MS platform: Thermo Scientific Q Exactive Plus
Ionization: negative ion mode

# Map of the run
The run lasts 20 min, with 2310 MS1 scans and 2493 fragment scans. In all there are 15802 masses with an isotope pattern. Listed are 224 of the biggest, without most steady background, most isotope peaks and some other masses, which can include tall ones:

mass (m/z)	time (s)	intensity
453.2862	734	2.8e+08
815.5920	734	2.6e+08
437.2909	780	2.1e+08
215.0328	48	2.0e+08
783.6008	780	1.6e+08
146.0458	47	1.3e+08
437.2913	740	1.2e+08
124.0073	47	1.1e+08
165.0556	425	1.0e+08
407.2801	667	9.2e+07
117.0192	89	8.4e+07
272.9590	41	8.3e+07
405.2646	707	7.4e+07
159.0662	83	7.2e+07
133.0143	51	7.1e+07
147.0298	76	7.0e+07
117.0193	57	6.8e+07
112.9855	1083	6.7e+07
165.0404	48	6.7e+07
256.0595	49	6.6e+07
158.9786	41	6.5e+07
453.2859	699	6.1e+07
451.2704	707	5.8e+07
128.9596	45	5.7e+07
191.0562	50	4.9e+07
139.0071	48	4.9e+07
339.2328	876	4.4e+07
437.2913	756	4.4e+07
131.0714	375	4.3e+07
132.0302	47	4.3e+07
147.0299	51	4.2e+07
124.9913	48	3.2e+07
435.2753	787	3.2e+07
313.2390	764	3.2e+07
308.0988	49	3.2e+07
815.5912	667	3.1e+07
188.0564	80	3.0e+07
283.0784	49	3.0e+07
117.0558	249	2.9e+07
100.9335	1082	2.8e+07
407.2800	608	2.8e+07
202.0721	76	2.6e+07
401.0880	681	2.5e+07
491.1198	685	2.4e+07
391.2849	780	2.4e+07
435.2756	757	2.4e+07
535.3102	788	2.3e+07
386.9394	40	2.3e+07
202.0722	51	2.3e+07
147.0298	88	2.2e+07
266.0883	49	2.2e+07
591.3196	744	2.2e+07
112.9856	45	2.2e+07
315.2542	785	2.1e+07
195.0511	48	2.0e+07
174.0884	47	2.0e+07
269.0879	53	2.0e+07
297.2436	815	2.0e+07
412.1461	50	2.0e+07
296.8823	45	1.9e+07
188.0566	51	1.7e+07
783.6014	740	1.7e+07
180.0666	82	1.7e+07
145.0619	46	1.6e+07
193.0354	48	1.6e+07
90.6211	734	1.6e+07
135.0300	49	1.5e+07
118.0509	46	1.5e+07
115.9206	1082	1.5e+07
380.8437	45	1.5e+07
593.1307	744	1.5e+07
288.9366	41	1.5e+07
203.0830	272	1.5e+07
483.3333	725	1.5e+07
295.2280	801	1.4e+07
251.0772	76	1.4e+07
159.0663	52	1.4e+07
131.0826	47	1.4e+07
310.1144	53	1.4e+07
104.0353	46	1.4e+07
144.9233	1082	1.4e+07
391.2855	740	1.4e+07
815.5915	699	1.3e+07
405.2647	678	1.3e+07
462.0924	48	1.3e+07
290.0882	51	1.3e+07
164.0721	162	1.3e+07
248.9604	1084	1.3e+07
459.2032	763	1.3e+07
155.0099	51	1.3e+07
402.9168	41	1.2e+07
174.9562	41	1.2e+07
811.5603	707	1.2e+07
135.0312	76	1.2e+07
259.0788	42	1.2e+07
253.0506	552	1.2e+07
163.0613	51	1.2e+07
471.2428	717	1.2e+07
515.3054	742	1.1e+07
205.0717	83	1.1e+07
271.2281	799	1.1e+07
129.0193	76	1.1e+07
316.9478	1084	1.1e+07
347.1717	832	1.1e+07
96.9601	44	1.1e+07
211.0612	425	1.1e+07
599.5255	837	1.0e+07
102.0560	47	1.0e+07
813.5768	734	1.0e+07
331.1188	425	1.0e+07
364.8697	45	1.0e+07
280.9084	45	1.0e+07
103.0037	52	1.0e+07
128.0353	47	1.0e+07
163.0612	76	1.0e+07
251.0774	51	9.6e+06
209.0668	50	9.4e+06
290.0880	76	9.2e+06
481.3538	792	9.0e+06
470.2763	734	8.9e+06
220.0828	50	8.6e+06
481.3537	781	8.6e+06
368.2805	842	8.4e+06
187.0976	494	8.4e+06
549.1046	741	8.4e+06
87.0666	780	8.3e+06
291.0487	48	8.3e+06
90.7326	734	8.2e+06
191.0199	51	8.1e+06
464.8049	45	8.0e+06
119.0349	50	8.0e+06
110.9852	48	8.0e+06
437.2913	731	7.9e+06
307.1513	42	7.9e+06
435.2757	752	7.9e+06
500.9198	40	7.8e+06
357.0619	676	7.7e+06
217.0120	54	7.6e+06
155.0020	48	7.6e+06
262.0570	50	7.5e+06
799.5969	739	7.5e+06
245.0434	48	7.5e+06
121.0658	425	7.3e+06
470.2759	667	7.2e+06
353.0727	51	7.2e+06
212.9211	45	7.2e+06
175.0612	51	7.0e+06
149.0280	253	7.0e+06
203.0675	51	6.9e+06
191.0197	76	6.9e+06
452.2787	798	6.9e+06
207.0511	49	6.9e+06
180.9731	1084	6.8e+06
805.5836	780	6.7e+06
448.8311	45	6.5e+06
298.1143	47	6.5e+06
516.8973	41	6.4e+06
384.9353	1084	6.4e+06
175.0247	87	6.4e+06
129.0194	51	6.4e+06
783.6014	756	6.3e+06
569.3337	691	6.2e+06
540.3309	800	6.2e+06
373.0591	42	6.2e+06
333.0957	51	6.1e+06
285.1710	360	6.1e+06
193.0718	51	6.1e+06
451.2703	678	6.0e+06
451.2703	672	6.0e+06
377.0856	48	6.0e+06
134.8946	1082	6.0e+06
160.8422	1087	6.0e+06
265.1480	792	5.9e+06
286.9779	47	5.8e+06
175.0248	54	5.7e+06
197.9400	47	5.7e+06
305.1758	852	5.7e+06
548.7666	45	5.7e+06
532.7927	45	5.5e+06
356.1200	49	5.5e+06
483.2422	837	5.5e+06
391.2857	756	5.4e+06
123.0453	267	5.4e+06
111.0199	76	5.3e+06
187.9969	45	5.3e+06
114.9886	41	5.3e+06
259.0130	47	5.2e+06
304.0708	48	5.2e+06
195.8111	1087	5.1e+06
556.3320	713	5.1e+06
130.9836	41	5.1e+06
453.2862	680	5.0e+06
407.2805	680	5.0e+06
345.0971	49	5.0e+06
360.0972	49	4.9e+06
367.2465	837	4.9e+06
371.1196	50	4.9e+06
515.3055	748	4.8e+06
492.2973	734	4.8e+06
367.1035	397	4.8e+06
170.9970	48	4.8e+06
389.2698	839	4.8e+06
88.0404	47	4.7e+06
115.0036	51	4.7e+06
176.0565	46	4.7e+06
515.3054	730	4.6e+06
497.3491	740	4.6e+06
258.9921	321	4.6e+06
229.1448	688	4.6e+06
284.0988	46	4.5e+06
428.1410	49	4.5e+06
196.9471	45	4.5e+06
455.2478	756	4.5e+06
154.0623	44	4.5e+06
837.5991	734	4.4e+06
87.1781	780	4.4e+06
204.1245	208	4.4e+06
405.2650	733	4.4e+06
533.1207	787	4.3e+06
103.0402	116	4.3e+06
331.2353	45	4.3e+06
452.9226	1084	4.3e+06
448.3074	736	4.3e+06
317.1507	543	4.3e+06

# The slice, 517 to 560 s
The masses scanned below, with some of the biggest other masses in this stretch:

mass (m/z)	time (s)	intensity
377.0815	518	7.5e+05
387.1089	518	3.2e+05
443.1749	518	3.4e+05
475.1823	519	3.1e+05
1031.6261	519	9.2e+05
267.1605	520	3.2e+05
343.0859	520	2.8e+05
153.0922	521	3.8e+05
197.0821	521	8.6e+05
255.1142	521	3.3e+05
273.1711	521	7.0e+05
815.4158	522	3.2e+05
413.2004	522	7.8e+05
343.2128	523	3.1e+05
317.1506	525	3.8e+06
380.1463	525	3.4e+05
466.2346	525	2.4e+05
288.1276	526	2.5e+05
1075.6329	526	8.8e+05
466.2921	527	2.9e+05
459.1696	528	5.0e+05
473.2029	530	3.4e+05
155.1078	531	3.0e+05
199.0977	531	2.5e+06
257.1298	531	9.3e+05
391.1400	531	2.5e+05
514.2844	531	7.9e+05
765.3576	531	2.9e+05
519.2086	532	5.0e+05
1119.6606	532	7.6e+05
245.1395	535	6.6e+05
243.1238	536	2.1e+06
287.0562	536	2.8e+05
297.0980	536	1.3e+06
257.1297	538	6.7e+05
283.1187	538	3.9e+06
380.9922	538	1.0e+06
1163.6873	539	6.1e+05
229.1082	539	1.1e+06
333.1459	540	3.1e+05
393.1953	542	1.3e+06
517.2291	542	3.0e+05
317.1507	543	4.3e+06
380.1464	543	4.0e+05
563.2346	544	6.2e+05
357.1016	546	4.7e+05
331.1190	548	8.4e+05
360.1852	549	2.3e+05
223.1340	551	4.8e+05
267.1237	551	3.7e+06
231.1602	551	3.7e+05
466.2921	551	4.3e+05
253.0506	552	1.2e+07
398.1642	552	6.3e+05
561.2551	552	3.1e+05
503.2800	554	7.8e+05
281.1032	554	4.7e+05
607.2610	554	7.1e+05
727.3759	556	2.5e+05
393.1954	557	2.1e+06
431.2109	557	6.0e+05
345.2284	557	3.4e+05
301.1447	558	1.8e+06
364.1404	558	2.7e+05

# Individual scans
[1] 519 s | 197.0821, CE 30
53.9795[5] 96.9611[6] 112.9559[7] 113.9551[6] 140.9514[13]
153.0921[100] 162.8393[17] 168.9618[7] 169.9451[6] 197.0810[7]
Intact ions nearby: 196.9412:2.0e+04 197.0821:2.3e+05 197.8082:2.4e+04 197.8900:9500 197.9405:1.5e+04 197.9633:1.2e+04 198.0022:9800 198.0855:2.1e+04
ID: Likely formula C10H14O4 ([M-H]-, ion C10H13O4-). Estimated probability 0.97.
Peak formulas, by exact mass:
- 197.0810 = C10H13O4- (precursor)
- 153.0921 = C9H13O2-
Chance of each structure for C10H14O4 [M-H]-:
- 0.06 Camphanic acid, CC12CCC(C(=O)O)(OC1=O)C2(C)C
- 0.94 other

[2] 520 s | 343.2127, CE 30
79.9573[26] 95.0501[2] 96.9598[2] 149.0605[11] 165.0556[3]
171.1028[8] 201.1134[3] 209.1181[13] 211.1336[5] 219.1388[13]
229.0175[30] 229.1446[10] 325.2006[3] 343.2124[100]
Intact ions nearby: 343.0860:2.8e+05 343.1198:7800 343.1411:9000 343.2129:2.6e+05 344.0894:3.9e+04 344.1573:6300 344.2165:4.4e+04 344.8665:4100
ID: Likely formula C18H32O6 ([M-H]-, ion C18H31O6-). The spectrum may be mixed.

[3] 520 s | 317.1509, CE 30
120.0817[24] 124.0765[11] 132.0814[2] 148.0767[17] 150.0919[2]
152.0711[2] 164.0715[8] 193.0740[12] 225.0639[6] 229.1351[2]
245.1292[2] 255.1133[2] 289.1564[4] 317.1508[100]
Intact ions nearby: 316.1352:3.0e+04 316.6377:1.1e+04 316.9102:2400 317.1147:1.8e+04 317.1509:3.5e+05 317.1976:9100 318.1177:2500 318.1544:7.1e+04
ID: Likely formula C17H22N2O4 ([M-H]-, ion C17H21N2O4-). Estimated probability 0.74.
Peak formulas, by exact mass:
- 317.1508 = C17H21N2O4- (precursor)
- 289.1564 = C16H21N2O3-
- 255.1133 = C15H15N2O2-
- 245.1292 = C14H17N2O2-
- 229.1351 = C14H17N2O-
- 193.0740 = C10H11NO3-•
- 164.0715 = C9H10NO2-
- 152.0711 = C8H10NO2-
- 150.0919 = C9H12NO-
- 148.0767 = C9H10NO-
- 132.0814 = C9H10N-
- 124.0765 = C7H10NO-
- 120.0817 = C8H10N-

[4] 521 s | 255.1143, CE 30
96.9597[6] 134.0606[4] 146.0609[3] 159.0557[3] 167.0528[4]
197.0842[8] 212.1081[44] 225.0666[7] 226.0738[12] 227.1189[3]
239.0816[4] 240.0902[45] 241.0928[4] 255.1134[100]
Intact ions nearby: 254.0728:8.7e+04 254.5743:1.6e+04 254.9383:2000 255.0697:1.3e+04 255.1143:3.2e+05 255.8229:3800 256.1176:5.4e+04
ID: Likely formula C15H16N2O2 ([M-H]-, ion C15H15N2O2-). Estimated probability 0.97.
Peak formulas, by exact mass:
- 255.1134 = C15H15N2O2- (precursor)
- 240.0902 = C14H12N2O2-•
- 239.0816 = C14H11N2O2-
- 227.1189 = C14H15N2O-
- 226.0738 = C13H10N2O2-•
- 225.0666 = C13H9N2O2-
- 212.1081 = C14H14NO-
- 197.0842 = C13H11NO-•
- 159.0557 = C9H7N2O-
- 146.0609 = C9H8NO-
- 134.0606 = C8H8NO-

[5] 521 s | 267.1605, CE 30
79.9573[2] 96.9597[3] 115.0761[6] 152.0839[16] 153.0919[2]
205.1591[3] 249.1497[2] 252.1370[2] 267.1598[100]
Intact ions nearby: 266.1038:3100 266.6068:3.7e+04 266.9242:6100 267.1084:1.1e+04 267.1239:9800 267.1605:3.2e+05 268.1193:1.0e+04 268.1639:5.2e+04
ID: Likely formula C15H24O4 ([M-H]-, ion C15H23O4-). Estimated probability 0.99. Class: Prenol lipids.
Peak formulas, by exact mass:
- 267.1598 = C15H23O4- (precursor)
- 252.1370 = C14H20O4-•
- 249.1497 = C15H21O3-
- 205.1591 = C14H21O-
- 153.0919 = C9H13O2-
- 152.0839 = C9H12O2-•
- 115.0761 = C6H11O2-
Chance of each structure for C15H24O4 [M-H]-:
- 0.43 CC1=CC(=O)CC(C)(C)C1(O)CCC(C)CC(=O)O
- 0.57 other

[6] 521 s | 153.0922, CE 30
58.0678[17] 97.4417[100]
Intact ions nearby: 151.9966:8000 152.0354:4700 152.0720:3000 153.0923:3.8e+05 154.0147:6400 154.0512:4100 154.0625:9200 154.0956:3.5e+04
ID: Elutes with scan 1, whose fragments include this mass, so it may be a piece formed before the scan. From this scan alone: The ion is C9H13O2-. Another ion of the same compound would help confirm this. Much of the strong signal is not assigned to this ion.

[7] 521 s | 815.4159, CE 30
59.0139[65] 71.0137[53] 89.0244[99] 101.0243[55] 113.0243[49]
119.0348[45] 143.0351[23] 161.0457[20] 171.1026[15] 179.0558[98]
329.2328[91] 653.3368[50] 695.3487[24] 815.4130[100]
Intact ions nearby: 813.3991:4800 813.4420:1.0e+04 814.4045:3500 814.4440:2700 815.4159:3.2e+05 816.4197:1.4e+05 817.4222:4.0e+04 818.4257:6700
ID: Not annotated.

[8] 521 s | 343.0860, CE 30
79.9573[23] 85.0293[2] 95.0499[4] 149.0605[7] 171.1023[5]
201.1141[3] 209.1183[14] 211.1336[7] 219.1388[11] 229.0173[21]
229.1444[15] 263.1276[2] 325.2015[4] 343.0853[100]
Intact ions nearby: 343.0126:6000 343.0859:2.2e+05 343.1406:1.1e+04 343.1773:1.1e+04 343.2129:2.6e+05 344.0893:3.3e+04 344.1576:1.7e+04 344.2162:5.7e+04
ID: Likely formula C15H20O7S ([M-H]-, ion C15H19O7S-). Estimated probability 0.85. The spectrum may be mixed.
Peak formulas, by exact mass:
- 343.0853 = C15H19O7S- (precursor)
- 229.0173 = C9H9O5S-
- 219.1388 = C14H19O2-
- 211.1336 = C12H19O3-
- 209.1183 = C12H17O3-
- 171.1023 = C9H15O3-
- 149.0605 = C9H9O2-
- 95.0499 = C6H7O-
- 85.0293 = C4H5O2-
Chance of each structure for C15H20O7S [M-H]-:
- 0.21 gamma-CEHC sulfate, Cc1c(OS(=O)(=O)O)cc2c(c1C)OC(C)(CCC(=O)O)CC2
- 0.79 other

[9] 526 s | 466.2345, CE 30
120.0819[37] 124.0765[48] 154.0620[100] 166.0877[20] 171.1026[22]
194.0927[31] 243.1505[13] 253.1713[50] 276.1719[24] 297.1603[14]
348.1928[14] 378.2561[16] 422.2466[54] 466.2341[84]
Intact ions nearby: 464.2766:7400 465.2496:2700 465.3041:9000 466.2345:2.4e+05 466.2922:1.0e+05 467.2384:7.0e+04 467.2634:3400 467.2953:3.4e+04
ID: Likely formula C26H33N3O5 ([M-H]-, ion C26H32N3O5-). Estimated probability 0.94.
Peak formulas, by exact mass:
- 466.2341 = C26H32N3O5- (precursor)
- 378.2561 = C24H32N3O-
- 348.1928 = C18H26N3O4-
- 297.1603 = C18H21N2O2-
- 276.1719 = C15H22N3O2-
- 253.1713 = C17H21N2-
- 243.1505 = C15H19N2O-
- 194.0927 = C9H12N3O2-
- 171.1026 = C9H15O3-
- 166.0877 = C9H12NO2-
- 154.0620 = C6H8N3O2-
- 124.0765 = C7H10NO-
- 120.0819 = C8H10N-

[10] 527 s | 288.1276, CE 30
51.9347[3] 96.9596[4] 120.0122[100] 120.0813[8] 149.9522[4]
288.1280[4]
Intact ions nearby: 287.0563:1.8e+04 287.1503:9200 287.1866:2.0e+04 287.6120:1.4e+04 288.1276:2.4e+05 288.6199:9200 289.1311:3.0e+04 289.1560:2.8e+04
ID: Ion formula probably C13H22NO4S-. Estimated probability 0.78.
Peak formulas, by exact mass:
- 288.1280 = C13H22NO4S- (precursor)
- 120.0813 = C8H10N-
- 120.0122 = C3H6NO2S-
- 96.9596 = HO4S-

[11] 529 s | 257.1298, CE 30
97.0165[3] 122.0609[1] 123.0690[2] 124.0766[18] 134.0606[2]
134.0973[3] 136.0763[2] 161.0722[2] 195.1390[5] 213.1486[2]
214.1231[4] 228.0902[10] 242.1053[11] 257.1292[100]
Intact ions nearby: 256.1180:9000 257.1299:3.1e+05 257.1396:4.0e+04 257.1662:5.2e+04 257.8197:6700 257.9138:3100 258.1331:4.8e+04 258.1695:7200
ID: Likely formula C15H18N2O2 ([M-H]-, ion C15H17N2O2-). Estimated probability 0.71.
Peak formulas, by exact mass:
- 257.1292 = C15H17N2O2- (precursor)
- 242.1053 = C14H14N2O2-•
- 228.0902 = C13H12N2O2-•
- 214.1231 = C14H16NO-
- 161.0722 = C9H9N2O-
- 136.0763 = C8H10NO-
- 134.0973 = C9H12N-
- 134.0606 = C8H8NO-
- 124.0766 = C7H10NO-
- 122.0609 = C7H8NO-
- 97.0165 = C4H3NO2-•

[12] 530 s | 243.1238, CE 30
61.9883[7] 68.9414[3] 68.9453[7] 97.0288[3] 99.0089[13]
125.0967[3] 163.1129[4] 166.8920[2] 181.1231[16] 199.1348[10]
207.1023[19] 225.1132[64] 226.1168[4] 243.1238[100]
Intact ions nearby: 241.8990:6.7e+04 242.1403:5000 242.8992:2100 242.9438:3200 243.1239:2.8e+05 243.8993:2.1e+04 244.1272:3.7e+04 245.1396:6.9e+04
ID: Putatively 4-Oxododecanedioic acid (C12H20O5, [M-H]-): O=C(O)CCCCCCCC(=O)CCC(=O)O.
Peak formulas, by exact mass:
- 243.1238 = C12H19O5- (precursor)
- 225.1132 = C12H17O4-
- 207.1023 = C12H15O3-
- 199.1348 = C11H19O3-
- 181.1231 = C11H17O2-
- 163.1129 = C11H15O-
- 125.0967 = C8H13O-
- 99.0089 = C4H3O3- from *C(=O)CCC(=O)O
- 97.0288 = C5H5O2-

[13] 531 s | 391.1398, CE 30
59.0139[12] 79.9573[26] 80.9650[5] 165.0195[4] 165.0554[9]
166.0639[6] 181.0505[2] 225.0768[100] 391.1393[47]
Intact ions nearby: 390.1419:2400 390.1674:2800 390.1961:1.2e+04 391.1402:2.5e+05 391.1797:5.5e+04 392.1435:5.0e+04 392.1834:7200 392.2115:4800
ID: Ion formula probably C20H23O8-. Another ion of the same compound would help confirm this. Estimated probability 0.76.
Peak formulas, by exact mass:
- 391.1393 = C20H23O8- (precursor)
- 225.0768 = C11H13O5-
- 165.0554 = C9H9O3-
- 165.0195 = C8H5O4-
- 59.0139 = C2H3O2-

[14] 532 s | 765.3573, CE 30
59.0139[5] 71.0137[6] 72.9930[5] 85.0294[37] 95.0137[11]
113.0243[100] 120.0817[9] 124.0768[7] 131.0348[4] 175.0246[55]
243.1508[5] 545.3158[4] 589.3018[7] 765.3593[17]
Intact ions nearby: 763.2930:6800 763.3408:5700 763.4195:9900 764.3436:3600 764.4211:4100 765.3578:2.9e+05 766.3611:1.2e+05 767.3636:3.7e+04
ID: Unassigned.

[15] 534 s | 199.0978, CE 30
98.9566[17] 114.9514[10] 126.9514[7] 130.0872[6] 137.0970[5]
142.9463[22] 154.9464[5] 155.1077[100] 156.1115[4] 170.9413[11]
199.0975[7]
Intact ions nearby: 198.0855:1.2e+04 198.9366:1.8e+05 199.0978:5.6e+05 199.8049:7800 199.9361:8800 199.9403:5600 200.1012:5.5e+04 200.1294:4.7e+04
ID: Likely formula C10H16O4 ([M-H]-, ion C10H15O4-). Estimated probability 0.98.
Peak formulas, by exact mass:
- 199.0975 = C10H15O4- (precursor)
- 155.1077 = C9H15O2-
- 137.0970 = C9H13O-

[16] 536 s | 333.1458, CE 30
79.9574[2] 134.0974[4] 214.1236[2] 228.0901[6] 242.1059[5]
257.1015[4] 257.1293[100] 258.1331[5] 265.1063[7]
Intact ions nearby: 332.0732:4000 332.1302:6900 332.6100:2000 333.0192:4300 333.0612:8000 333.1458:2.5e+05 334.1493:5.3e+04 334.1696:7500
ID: Ion formula probably C17H21N2O5-. Another ion of the same compound would help confirm this. Estimated probability 0.77.
Peak formulas, by exact mass:
- 257.1293 = C15H17N2O2-

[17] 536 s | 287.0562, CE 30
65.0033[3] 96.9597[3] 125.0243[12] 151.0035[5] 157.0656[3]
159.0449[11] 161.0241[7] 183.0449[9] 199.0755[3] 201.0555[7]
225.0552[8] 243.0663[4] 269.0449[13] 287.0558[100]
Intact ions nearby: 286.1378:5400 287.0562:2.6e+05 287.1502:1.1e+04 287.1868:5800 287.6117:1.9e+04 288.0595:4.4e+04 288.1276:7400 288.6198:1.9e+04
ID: Likely formula C15H12O6 ([M-H]-, ion C15H11O6-). Estimated probability 0.99.
Peak formulas, by exact mass:
- 287.0558 = C15H11O6- (precursor)
- 269.0449 = C15H9O5-
- 243.0663 = C14H11O4-
- 225.0552 = C14H9O3-
- 201.0555 = C12H9O3-
- 199.0755 = C13H11O2-
- 183.0449 = C12H7O2-
- 161.0241 = C9H5O3-
- 159.0449 = C10H7O2-
- 157.0656 = C11H9O-
- 125.0243 = C6H5O3-
- 65.0033 = C4HO-

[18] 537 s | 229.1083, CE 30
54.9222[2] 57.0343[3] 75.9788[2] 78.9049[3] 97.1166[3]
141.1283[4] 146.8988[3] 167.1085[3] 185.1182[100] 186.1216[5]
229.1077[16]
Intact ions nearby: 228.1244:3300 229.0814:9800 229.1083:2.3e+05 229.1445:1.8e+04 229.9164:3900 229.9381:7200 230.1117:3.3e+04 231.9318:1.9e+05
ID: Likely formula C11H18O5 ([M-H]-, ion C11H17O5-). Estimated probability 0.99.
Peak formulas, by exact mass:
- 229.1077 = C11H17O5- (precursor)
- 185.1182 = C10H17O3-
- 141.1283 = C9H17O-

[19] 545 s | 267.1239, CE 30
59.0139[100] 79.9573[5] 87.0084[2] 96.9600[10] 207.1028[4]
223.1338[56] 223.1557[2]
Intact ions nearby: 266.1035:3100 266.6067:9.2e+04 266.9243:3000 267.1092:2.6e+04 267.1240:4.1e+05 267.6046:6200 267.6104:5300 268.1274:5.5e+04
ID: Likely formula C14H20O5 ([M-H]-, ion C14H19O5-). Estimated probability 0.97.
Peak formulas, by exact mass:
- 223.1338 = C13H19O3-
- 207.1028 = C12H15O3-
- 59.0139 = C2H3O2-

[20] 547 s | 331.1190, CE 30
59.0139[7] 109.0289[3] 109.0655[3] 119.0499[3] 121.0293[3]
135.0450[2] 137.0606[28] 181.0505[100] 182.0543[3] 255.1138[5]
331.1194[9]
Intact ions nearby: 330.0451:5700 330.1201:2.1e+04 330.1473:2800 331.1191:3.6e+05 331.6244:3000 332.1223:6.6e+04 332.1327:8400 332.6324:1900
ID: Likely formula C18H20O6 ([M-H]-, ion C18H19O6-). Estimated probability 0.98.
Peak formulas, by exact mass:
- 331.1194 = C18H19O6- (precursor)
- 181.0505 = C9H9O4-
- 137.0606 = C8H9O2-
- 59.0139 = C2H3O2-

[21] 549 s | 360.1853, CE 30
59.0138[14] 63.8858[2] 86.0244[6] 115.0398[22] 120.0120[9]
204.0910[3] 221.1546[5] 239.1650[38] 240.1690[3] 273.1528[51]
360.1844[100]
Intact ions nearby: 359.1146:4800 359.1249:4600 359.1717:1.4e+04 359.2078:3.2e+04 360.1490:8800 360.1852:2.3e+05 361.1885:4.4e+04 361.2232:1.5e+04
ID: Likely formula C17H31NO5S ([M-H]-, ion C17H30NO5S-). Estimated probability 0.99.
Peak formulas, by exact mass:
- 360.1844 = C17H30NO5S- (precursor)
- 273.1528 = C14H25O3S-
- 239.1650 = C14H23O3-
- 221.1546 = C14H21O2-
- 120.0120 = C3H6NO2S-
- 115.0398 = C5H7O3-
- 86.0244 = C3H4NO2-
- 59.0138 = C2H3O2-

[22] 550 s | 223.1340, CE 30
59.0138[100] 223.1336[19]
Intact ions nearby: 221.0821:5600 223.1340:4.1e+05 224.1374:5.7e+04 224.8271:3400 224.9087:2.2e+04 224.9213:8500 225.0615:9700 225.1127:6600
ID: Comes out with scan 19, which has this ion among its fragments, so it may be a piece broken off in the ion source. Going by this scan only: Likely formula C13H20O3 ([M-H]-, ion C13H19O3-). Estimated probability 0.75.
Peak formulas, by exact mass:
- 223.1336 = C13H19O3- (precursor)
- 59.0138 = C2H3O2-

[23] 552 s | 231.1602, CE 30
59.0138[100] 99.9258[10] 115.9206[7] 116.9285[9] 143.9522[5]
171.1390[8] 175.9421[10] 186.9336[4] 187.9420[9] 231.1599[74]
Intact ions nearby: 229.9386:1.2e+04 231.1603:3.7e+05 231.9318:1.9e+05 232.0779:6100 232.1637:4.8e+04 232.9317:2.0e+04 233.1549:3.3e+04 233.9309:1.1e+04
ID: Likely formula C12H24O4 ([M-H]-, ion C12H23O4-). Estimated probability 0.99.
Peak formulas, by exact mass:
- 231.1599 = C12H23O4- (precursor)
- 171.1390 = C10H19O2-
- 59.0138 = C2H3O2-

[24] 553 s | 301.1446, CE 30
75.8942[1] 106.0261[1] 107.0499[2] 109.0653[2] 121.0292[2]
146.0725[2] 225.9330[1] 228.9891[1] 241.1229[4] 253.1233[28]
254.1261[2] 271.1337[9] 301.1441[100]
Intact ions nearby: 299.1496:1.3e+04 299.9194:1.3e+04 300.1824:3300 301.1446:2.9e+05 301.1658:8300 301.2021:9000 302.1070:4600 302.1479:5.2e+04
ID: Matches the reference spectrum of Enterodiol. Formula C18H22O4, ion [M-H]-, structure c1ccc(O)cc1CC(CO)C(CO)Cc1cccc(O)c1.
Peak formulas, by exact mass:
- 301.1441 = C18H21O4- (precursor)
- 271.1337 = C17H19O3-
- 253.1233 = C17H17O2-
- 241.1229 = C16H17O2-
- 121.0292 = C7H5O2-
- 109.0653 = C7H9O-
- 107.0499 = C7H7O- from *Cc1cccc(O)c1

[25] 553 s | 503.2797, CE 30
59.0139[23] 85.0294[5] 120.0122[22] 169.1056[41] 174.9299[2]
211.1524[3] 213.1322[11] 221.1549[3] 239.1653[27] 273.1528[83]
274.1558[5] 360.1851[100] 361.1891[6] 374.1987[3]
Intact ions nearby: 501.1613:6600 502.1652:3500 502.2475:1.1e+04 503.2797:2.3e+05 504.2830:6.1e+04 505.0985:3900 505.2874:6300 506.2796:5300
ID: Unknown.

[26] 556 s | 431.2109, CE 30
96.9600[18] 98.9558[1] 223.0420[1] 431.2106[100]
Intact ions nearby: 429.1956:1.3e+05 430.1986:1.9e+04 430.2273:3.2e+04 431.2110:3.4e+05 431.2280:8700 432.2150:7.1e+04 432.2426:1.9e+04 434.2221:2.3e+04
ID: Ion formula probably C21H35O7S-. Estimated probability 0.82.
Peak formulas, by exact mass:
- 431.2106 = C21H35O7S- (precursor)
- 96.9600 = HO4S-

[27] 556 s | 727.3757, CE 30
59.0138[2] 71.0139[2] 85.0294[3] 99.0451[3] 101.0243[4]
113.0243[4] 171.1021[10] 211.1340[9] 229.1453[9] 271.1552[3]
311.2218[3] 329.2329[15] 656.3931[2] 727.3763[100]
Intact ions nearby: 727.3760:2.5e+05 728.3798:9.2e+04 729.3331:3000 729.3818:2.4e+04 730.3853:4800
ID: Tentative formulas, best first: C33H59O17- 0.85. Under C33H59O17-: assigned product ions: 329.2329 C18H33O5-, 311.2218 C18H31O4-, 271.1552 C14H23O5-, 229.1453 C12H21O4-, 211.1340 C12H19O3-, 171.1021 C9H15O3-, 113.0243 C5H5O3-, 101.0243 C4H5O3-, 99.0451 C5H7O2-, 85.0294 C4H5O2-, 71.0139 C3H3O2-, 59.0138 C2H3O2-.

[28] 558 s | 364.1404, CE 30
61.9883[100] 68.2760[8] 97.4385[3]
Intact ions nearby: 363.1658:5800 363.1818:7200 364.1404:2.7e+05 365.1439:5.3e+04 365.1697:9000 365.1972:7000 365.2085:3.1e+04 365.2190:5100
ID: Elutes with scan 24, and the two masses fit one molecule, C18H22O4, as [M-H]- there and [M+NO3]- here. That would make the ion C18H22NO7-.

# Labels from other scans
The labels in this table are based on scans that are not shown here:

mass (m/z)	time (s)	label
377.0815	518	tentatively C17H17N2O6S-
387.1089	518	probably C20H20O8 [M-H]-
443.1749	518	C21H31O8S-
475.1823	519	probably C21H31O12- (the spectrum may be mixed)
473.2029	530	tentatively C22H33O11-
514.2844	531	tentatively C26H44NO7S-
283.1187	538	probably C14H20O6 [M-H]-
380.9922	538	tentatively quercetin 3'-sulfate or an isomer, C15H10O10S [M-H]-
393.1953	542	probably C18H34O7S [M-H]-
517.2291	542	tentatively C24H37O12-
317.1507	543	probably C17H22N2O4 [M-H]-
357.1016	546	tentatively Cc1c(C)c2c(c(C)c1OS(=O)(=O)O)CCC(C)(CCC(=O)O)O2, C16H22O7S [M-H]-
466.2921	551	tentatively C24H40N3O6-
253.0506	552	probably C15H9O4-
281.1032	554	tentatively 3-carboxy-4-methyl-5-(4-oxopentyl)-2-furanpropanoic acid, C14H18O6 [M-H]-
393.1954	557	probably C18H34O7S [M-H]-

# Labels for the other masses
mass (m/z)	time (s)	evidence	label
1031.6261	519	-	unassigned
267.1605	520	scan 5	probably C15H24O4 [M-H]-
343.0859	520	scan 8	probably C15H20O7S [M-H]- (the spectrum may be mixed)
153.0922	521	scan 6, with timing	C9H13O2-, probably an in-source fragment of the molecule that gives 197.0821 (C10H14O4)
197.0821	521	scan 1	probably C10H14O4 [M-H]-
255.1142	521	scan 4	probably C15H16N2O2 [M-H]-
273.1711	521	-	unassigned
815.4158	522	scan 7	unassigned
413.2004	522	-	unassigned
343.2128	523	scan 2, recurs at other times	probably C18H32O6 [M-H]- (the spectrum may be mixed) (perhaps background, or a peak's tail)
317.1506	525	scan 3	probably C17H22N2O4 [M-H]-
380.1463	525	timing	probably [M+NO3]- of the molecule that gives 317.1506 (C17H22N2O4)
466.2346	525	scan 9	probably C26H33N3O5 [M-H]-
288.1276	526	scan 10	tentatively C13H22NO4S-
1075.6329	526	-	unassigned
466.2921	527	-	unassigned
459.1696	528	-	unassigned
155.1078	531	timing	probably an in-source fragment of the molecule that gives 199.0977 (C10H16O4)
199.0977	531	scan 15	probably C10H16O4 [M-H]-
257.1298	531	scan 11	probably C15H18N2O2 [M-H]-
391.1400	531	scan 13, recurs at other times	tentatively C20H23O8- (perhaps background, or a peak's tail)
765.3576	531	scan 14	unassigned
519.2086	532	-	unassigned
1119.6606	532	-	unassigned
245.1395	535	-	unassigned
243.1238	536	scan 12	putatively 4-Oxododecanedioic acid, C12H20O5 [M-H]-
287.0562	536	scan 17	probably C15H12O6 [M-H]-
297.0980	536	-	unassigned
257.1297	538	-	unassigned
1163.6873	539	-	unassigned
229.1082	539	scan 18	probably C11H18O5 [M-H]-
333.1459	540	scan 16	tentatively C17H21N2O5-
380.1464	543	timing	probably [M+NO3]- of the molecule that gives 317.1507 (C17H22N2O4)
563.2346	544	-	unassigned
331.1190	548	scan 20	probably C18H20O6 [M-H]-
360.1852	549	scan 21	probably C17H31NO5S [M-H]-
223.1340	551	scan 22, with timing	C13H19O3-, probably an in-source fragment of the molecule that gives 267.1237 (C14H20O5)
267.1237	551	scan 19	probably C14H20O5 [M-H]-
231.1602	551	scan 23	probably C12H24O4 [M-H]-
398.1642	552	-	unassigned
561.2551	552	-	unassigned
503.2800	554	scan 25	unassigned
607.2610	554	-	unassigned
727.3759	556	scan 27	unassigned
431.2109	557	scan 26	tentatively C21H35O7S-
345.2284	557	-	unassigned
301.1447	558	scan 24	putatively Enterodiol, C18H22O4 [M-H]-
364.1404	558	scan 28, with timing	probably [M+NO3]- of the molecule that gives 301.1447 (putatively Enterodiol)

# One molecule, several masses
- At 521 s, 2 masses probably come from one molecule, C10H14O4: 197.0821 [M-H]- and 153.0922 fragment.
- At 525 s, 2 masses probably come from one molecule, C17H22N2O4: 317.1506 [M-H]- and 380.1463 [M+NO3]-.
- At 531 s, 2 masses probably come from one molecule, C10H16O4: 199.0977 [M-H]- and 155.1078 fragment.
- At 543 s, 2 masses probably come from one molecule, C17H22N2O4: 317.1507 [M-H]- and 380.1464 [M+NO3]-.
- At 551 s, 2 masses probably come from one molecule, C14H20O5: 267.1237 [M-H]- and 223.1340 fragment.
- At 558 s, 2 masses probably come from one molecule, putatively Enterodiol (C18H22O4): 301.1447 [M-H]- and 364.1404 [M+NO3]-.